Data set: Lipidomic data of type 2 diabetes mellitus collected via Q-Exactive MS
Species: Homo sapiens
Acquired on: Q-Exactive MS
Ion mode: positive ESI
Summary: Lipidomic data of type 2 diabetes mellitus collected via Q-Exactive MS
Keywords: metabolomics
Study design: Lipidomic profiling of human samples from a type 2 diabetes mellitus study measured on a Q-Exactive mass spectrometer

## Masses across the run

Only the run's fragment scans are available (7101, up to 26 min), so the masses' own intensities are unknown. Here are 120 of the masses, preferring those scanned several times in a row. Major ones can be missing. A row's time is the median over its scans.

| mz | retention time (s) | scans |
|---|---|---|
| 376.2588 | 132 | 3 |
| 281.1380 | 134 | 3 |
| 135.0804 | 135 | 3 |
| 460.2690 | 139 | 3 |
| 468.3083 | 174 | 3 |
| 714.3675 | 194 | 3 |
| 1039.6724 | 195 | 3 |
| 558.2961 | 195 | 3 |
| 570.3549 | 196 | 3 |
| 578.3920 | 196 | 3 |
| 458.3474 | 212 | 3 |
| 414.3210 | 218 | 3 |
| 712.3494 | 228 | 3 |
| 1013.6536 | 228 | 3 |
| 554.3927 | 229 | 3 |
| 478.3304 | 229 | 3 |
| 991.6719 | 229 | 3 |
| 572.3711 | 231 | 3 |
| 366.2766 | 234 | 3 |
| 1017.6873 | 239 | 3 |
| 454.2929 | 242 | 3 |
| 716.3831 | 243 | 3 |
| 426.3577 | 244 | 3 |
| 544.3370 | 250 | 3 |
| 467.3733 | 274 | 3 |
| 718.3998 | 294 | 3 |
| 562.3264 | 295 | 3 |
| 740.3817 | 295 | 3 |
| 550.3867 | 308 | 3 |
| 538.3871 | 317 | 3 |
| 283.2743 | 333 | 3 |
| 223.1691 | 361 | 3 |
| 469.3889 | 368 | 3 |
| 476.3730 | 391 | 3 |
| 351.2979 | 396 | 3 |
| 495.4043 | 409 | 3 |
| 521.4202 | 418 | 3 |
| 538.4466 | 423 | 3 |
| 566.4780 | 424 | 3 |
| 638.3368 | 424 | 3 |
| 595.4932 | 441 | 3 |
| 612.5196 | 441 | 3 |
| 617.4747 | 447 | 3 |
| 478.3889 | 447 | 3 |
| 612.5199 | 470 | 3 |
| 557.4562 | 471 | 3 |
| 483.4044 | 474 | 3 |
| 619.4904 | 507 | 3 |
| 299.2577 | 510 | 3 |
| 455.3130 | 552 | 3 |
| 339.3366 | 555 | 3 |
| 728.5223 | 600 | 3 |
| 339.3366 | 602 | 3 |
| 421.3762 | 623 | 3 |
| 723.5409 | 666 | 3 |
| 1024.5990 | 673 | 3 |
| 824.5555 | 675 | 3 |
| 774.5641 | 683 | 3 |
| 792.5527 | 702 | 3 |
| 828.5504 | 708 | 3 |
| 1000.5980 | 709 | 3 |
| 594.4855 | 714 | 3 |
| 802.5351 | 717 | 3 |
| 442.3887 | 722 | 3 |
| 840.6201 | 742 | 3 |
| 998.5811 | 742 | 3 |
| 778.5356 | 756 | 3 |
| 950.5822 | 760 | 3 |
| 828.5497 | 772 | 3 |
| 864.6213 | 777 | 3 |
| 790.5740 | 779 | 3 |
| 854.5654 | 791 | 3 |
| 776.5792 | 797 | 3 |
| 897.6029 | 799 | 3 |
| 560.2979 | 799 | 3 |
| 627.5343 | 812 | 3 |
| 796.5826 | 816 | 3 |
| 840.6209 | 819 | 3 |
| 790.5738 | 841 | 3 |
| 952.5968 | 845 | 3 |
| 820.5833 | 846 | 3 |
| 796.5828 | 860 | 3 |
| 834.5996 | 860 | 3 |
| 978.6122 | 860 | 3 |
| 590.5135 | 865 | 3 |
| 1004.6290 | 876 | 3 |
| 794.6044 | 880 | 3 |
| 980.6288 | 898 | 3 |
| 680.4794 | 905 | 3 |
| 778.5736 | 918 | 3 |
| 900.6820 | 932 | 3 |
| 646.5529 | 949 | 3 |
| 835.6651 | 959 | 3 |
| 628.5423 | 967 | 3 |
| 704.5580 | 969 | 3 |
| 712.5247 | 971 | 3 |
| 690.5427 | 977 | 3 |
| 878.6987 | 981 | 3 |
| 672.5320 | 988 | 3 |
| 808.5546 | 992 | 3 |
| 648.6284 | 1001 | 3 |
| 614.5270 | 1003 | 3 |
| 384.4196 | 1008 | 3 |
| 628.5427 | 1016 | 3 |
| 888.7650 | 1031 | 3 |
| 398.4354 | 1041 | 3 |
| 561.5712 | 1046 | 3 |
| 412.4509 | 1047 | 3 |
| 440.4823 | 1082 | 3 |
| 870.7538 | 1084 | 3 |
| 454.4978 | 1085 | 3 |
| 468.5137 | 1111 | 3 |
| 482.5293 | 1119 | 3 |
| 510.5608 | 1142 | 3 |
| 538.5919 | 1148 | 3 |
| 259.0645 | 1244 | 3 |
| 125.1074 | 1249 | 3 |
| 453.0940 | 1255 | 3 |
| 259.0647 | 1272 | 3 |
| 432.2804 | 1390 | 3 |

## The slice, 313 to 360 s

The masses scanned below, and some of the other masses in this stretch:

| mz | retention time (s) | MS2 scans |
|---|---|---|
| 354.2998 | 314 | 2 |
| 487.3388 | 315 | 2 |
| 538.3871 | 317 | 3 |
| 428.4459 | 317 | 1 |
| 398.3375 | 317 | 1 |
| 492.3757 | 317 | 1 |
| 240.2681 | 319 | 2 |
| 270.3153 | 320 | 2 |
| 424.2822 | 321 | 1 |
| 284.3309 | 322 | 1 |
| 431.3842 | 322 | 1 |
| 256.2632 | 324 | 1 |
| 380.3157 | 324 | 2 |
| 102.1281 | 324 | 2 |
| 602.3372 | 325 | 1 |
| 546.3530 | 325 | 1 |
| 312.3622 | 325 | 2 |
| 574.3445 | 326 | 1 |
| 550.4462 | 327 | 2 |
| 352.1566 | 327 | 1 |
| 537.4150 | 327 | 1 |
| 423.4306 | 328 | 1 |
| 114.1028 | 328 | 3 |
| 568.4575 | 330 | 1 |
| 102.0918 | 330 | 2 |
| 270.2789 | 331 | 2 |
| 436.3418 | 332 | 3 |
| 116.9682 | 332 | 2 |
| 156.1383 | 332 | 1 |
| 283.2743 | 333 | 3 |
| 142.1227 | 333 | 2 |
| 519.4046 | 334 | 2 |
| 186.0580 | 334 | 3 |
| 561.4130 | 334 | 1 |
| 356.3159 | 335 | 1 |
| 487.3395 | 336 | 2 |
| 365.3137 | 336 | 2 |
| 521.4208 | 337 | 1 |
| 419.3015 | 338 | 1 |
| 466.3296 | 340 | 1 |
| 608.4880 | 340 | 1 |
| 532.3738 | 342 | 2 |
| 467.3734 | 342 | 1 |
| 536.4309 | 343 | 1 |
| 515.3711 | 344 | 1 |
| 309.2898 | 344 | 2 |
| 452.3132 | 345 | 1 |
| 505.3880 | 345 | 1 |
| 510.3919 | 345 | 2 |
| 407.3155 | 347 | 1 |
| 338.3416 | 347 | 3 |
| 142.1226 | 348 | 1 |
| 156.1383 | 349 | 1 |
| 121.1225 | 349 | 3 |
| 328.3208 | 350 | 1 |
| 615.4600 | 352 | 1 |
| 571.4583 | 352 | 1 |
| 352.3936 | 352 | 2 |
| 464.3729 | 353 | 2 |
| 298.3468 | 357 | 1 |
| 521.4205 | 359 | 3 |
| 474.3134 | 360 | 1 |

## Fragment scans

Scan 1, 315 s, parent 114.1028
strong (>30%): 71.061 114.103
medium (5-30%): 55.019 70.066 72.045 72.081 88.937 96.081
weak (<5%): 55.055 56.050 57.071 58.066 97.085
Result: Ion C5H12N3+, likely [M+H]+ of C5H11N3; structure open. Confidence 0.73.
Fragment ions: 58.066: C3H8N+ loss of C2H4N2; 70.066: C4H8N+ loss of CH4N2; 71.061: C3H7N2+ loss of C2H5N; 72.081: C4H10N+ loss of CH2N2; 114.103: precursor

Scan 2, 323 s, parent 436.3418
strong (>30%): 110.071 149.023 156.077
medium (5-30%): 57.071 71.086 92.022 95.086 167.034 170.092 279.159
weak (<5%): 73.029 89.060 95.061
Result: Ion C26H46NO4+, likely [M+NH4]+ of C26H42O4; structure open. Confidence 0.87. Likely class: Benzene and substituted derivatives. A better scan would help confirm this.
Fragment ions: 57.071: C4H9+; 71.086: C5H11+; 95.086: C7H11+; 149.023: C8H5O3+; 167.034: C8H7O4+; 279.159: C16H23O4+
Structure candidates for C26H42O4 [M+NH4]+, most likely first: Dinonyl phthalate, CCCCCCCCCOC(=O)c1ccccc1C(=O)OCCCCCCCCC 0.10; Octyl decyl phthalate, CCCCCCCCCCOC(=O)c1ccccc1C(=O)OCCCCCCCC 0.05; 1-O-heptyl 2-O-undecyl benzene-1,2-dicarboxylate, CCCCCCCCCCCOC(=O)c1ccccc1C(=O)OCCCCCCC 0.03; bis(2-ethylheptyl) benzene-1,2-dicarboxylate, CCCCCC(CC)COC(=O)c1ccccc1C(=O)OCC(CC)CCCCC 0.03; none of these 0.79

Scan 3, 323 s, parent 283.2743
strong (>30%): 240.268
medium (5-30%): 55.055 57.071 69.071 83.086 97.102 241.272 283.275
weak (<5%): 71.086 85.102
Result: Ion C17H35N2O+, likely [M+H]+ of C17H34N2O; structure open.

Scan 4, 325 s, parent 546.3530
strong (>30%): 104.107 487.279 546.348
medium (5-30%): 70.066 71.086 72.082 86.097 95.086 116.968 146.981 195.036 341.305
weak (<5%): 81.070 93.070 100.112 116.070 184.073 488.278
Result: By mass alone: 104.107 C5H14NO+, 95.086 C7H11+, 86.097 C5H12N+, 72.082 C4H10N+, 71.086 C5H11+, 70.066 C4H8N+.

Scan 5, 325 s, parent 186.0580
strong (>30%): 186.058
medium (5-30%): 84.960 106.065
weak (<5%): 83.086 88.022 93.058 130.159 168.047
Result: Ion formula probably C8H12NO2S+. Confidence 0.62.
Fragment ions: 83.086: C6H11+; 88.022: C3H6NS+ loss of C5H6O2; 93.058: C6H7N+•; 106.065: C7H8N+ loss of CH4O2S; 168.047: C8H10NOS+ loss of H2O; 186.058: precursor

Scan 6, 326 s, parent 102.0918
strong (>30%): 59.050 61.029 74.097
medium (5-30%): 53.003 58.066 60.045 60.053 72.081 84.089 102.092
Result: Ion formula probably C5H12NO+. Confidence 0.90.
Fragment ions: 58.066: C3H8N+ loss of C2H4O; 59.050: C3H7O+ loss of C2H5N; 60.045: C2H6NO+ loss of C3H6; 72.081: C4H10N+ loss of CH2O; 74.097: C4H12N+ loss of CO; 102.092: precursor

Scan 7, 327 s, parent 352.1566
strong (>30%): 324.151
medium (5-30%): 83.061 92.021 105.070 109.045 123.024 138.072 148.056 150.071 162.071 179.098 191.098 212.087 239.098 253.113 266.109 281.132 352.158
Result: By mass alone: 105.070 C8H9+, 83.061 C4H7N2+.

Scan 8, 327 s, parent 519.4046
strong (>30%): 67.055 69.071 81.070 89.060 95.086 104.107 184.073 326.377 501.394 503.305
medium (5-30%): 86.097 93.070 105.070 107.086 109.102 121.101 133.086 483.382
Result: By mass alone: 133.086 C6H13O3+, 121.101 C9H13+, 109.102 C8H13+, 107.086 C8H11+, 105.070 C8H9+, 104.107 C5H14NO+, 95.086 C7H11+, 93.070 C7H9+, 89.060 C4H9O2+, 86.097 C5H12N+, 81.070 C6H9+, 69.071 C5H9+, 67.055 C5H7+.

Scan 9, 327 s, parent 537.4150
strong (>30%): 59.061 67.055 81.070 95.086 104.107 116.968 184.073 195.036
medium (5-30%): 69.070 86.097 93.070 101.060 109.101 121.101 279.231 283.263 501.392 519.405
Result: Losses from the precursor: H2O to 519.405. By mass alone: 121.101 C9H13+, 109.101 C8H13+, 104.107 C5H14NO+, 101.060 C5H9O2+, 95.086 C7H11+, 93.070 C7H9+, 86.097 C5H12N+, 81.070 C6H9+, 69.070 C5H9+, 67.055 C5H7+.

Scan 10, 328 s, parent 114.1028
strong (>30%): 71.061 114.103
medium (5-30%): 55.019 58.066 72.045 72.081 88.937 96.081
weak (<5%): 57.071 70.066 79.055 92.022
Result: Ion C5H12N3+, likely [M+H]+ of C5H11N3; structure open. Confidence 0.73.
Fragment ions: 58.066: C3H8N+ loss of C2H4N2; 70.066: C4H8N+ loss of CH4N2; 71.061: C3H7N2+ loss of C2H5N; 72.081: C4H10N+ loss of CH2N2; 114.103: precursor

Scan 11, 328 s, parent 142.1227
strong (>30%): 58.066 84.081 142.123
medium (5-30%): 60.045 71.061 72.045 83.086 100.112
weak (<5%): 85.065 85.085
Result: Ion C8H16NO+, likely [M+H]+ of C8H15NO; structure open. Confidence 0.72.
Fragment ions: 58.066: C3H8N+ loss of C5H8O; 60.045: C2H6NO+ loss of C6H10; 72.045: C3H6NO+ loss of C5H10; 83.086: C6H11+ loss of C2H5NO; 84.081: C5H10N+ loss of C3H6O; 100.112: C6H14N+ loss of C2H2O; 142.123: precursor

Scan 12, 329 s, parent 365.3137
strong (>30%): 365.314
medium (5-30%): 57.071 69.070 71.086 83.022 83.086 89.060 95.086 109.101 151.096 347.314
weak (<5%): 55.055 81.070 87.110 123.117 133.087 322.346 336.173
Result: By mass alone: 133.087 C6H13O3+, 123.117 C9H15+, 109.101 C8H13+, 95.086 C7H11+, 89.060 C4H9O2+, 83.086 C6H11+, 81.070 C6H9+, 69.070 C5H9+, 55.055 C4H7+.

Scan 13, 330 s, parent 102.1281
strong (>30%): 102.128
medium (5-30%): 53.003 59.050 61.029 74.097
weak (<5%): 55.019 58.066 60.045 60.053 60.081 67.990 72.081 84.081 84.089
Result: Ion formula probably C6H16N+.

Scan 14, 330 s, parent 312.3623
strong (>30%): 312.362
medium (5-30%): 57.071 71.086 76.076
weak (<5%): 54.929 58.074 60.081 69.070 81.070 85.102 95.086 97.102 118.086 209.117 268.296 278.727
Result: Composition C21H46N+; not identified further. Confidence 0.97. Likely class: Organonitrogen compounds. A better scan would help confirm this.
Fragment ions: 57.071: C4H9+; 60.081: C3H10N+; 69.070: C5H9+; 71.086: C5H11+; 85.102: C6H13+; 97.102: C7H13+; 312.362: precursor

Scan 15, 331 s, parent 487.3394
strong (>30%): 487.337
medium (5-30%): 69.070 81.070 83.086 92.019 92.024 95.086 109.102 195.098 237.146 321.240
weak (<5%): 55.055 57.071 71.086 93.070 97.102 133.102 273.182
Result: By mass alone: 133.102 C10H13+, 109.102 C8H13+, 95.086 C7H11+, 93.070 C7H9+, 92.024 C4H2N3+, 83.086 C6H11+, 81.070 C6H9+, 71.086 C5H11+, 69.070 C5H9+.

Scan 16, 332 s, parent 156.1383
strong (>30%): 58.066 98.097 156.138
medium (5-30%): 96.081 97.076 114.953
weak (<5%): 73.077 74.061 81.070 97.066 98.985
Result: Tentatively Triacetonamine, CC1(C)CC(=O)CC(C)(C)N1 (C9H17NO, [M+H]+). Confidence 0.66.
Fragment ions: 58.066: C3H8N+ loss of C6H10O; 81.070: C6H9+ loss of C3H9NO; 96.081: C6H10N+ loss of C3H8O; 98.097: C6H12N+ loss of C3H6O; 156.138: precursor
Structure candidates for C9H17NO [M+H]+, most likely first: Triacetonamine, CC1(C)CC(=O)CC(C)(C)N1 0.66; none of these 0.34

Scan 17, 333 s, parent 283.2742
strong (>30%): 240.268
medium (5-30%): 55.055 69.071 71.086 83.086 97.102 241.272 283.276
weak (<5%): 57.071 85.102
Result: Ion C17H35N2O+, likely [M+H]+ of C17H34N2O; structure open.

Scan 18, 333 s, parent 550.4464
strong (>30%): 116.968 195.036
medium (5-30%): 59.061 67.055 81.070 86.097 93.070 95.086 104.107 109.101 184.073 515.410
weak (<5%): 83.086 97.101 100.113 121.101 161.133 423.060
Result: By mass alone: 109.101 C8H13+, 104.107 C5H14NO+, 95.086 C7H11+, 93.070 C7H9+, 86.097 C5H12N+, 81.070 C6H9+, 67.055 C5H7+.

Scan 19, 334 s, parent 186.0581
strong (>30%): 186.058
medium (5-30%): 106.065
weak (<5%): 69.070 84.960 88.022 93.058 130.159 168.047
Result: Ion formula probably C8H12NO2S+. Confidence 0.62.
Fragment ions: 88.022: C3H6NS+ loss of C5H6O2; 93.058: C6H7N+•; 106.065: C7H8N+ loss of CH4O2S; 168.047: C8H10NOS+ loss of H2O; 186.058: precursor

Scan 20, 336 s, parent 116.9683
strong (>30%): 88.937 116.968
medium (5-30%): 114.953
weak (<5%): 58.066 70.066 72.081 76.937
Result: Reads as inorganic or metal-containing ion. Confidence 0.80.

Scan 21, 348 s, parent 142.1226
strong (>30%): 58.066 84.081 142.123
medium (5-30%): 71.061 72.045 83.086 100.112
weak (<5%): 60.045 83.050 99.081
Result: Ion C8H16NO+, likely [M+H]+ of C8H15NO; structure open. Confidence 0.72.
Fragment ions: 58.066: C3H8N+ loss of C5H8O; 60.045: C2H6NO+ loss of C6H10; 72.045: C3H6NO+ loss of C5H10; 83.086: C6H11+ loss of C2H5NO; 84.081: C5H10N+ loss of C3H6O; 100.112: C6H14N+ loss of C2H2O; 142.123: precursor

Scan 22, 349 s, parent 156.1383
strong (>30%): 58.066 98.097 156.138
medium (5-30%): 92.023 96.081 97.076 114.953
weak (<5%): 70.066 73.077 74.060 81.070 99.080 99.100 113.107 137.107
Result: Tentatively Triacetonamine, CC1(C)CC(=O)CC(C)(C)N1 (C9H17NO, [M+H]+). Confidence 0.66.
Fragment ions: 58.066: C3H8N+ loss of C6H10O; 96.081: C6H10N+ loss of C3H8O; 98.097: C6H12N+ loss of C3H6O; 156.138: precursor
Structure candidates for C9H17NO [M+H]+, most likely first: Triacetonamine, CC1(C)CC(=O)CC(C)(C)N1 0.66; none of these 0.34

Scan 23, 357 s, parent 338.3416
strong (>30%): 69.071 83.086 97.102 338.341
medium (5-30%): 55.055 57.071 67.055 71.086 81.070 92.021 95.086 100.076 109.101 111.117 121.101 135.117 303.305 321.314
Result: Ion C22H44NO+, likely [M+H]+ of C22H43NO; structure open. Confidence 0.92. Likely class: Fatty Acyls.
Fragment ions: 55.055: C4H7+; 57.071: C4H9+; 67.055: C5H7+; 69.071: C5H9+; 71.086: C5H11+; 81.070: C6H9+; 83.086: C6H11+; 95.086: C7H11+; 97.102: C7H13+; 100.076: C5H10NO+; 109.101: C8H13+; 111.117: C8H15+; 121.101: C9H13+; 135.117: C10H15+; 303.305: C22H39+ loss of H2O + NH3; 338.341: precursor

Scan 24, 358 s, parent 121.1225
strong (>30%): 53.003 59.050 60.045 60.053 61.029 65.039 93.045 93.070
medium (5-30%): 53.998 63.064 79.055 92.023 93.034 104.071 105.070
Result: No confident match or formula.

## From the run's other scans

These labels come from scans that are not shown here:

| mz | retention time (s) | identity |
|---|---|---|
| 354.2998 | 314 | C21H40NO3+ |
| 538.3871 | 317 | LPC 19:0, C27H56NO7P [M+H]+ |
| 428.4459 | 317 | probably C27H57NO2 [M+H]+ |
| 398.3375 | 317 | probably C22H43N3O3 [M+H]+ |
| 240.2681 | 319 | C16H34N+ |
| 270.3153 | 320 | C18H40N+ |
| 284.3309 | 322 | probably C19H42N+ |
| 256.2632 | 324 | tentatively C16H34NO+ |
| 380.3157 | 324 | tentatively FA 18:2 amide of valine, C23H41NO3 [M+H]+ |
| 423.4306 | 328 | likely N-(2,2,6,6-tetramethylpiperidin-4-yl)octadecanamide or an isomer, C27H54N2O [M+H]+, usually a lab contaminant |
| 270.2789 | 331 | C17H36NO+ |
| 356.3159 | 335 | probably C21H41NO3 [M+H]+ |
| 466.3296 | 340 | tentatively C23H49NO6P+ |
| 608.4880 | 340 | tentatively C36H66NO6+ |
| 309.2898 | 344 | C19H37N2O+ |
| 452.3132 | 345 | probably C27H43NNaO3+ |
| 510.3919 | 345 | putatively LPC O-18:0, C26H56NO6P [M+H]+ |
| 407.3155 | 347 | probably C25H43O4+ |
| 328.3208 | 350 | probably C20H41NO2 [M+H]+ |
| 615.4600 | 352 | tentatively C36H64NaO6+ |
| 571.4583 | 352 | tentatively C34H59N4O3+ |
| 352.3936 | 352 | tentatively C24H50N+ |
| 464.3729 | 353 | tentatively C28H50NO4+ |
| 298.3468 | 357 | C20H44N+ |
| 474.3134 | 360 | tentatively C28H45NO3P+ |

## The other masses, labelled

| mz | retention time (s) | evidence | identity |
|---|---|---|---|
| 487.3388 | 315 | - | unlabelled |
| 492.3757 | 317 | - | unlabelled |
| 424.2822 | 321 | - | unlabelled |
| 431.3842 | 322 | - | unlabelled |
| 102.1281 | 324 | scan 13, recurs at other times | tentatively C6H16N+ (perhaps background, or a peak's tail) |
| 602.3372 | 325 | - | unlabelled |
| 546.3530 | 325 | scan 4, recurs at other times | unlabelled (perhaps background, or a peak's tail) |
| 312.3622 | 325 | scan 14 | probably C21H46N+ |
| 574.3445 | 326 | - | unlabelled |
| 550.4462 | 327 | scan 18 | unlabelled |
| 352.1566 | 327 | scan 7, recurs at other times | unlabelled (perhaps background, or a peak's tail) |
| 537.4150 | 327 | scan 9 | unlabelled |
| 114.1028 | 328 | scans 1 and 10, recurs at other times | probably C5H11N3 [M+H]+ (perhaps background, or a peak's tail) |
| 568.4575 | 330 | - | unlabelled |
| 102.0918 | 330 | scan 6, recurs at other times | tentatively C5H12NO+ (perhaps background, or a peak's tail) |
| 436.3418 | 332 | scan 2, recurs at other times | probably C26H42O4 [M+NH4]+ (perhaps background, or a peak's tail) |
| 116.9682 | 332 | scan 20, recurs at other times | probably an inorganic or metal-containing ion (perhaps background, or a peak's tail) |
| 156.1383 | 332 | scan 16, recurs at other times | tentatively Triacetonamine, C9H17NO [M+H]+, usually a lab contaminant (perhaps background, or a peak's tail) |
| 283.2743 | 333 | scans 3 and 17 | probably C17H34N2O [M+H]+ |
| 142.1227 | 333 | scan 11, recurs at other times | probably C8H15NO [M+H]+ (perhaps background, or a peak's tail) |
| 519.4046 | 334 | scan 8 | unlabelled |
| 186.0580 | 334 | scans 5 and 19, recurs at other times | tentatively C8H12NO2S+ (perhaps background, or a peak's tail) |
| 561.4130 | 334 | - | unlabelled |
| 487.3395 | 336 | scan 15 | unlabelled |
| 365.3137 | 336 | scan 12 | unlabelled |
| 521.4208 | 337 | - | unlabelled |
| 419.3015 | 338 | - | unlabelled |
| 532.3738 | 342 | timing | probably [M+Na]+ of the molecule that gives 510.3919 (putatively LPC O-18:0) |
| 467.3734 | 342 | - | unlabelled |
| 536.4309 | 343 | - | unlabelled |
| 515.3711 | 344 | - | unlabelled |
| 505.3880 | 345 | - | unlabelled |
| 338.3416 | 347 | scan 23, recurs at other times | probably C22H43NO [M+H]+ (perhaps background, or a peak's tail) |
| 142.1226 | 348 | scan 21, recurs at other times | probably C8H15NO [M+H]+ (perhaps background, or a peak's tail) |
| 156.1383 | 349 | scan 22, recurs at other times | tentatively Triacetonamine, C9H17NO [M+H]+, usually a lab contaminant (perhaps background, or a peak's tail) |
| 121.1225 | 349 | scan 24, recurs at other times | unlabelled (perhaps background, or a peak's tail) |
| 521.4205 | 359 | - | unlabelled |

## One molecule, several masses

- At 345 s, 2 masses probably come from one molecule, putatively LPC O-18:0 (C26H56NO6P): 510.3919 [M+H]+ and 532.3738 [M+Na]+.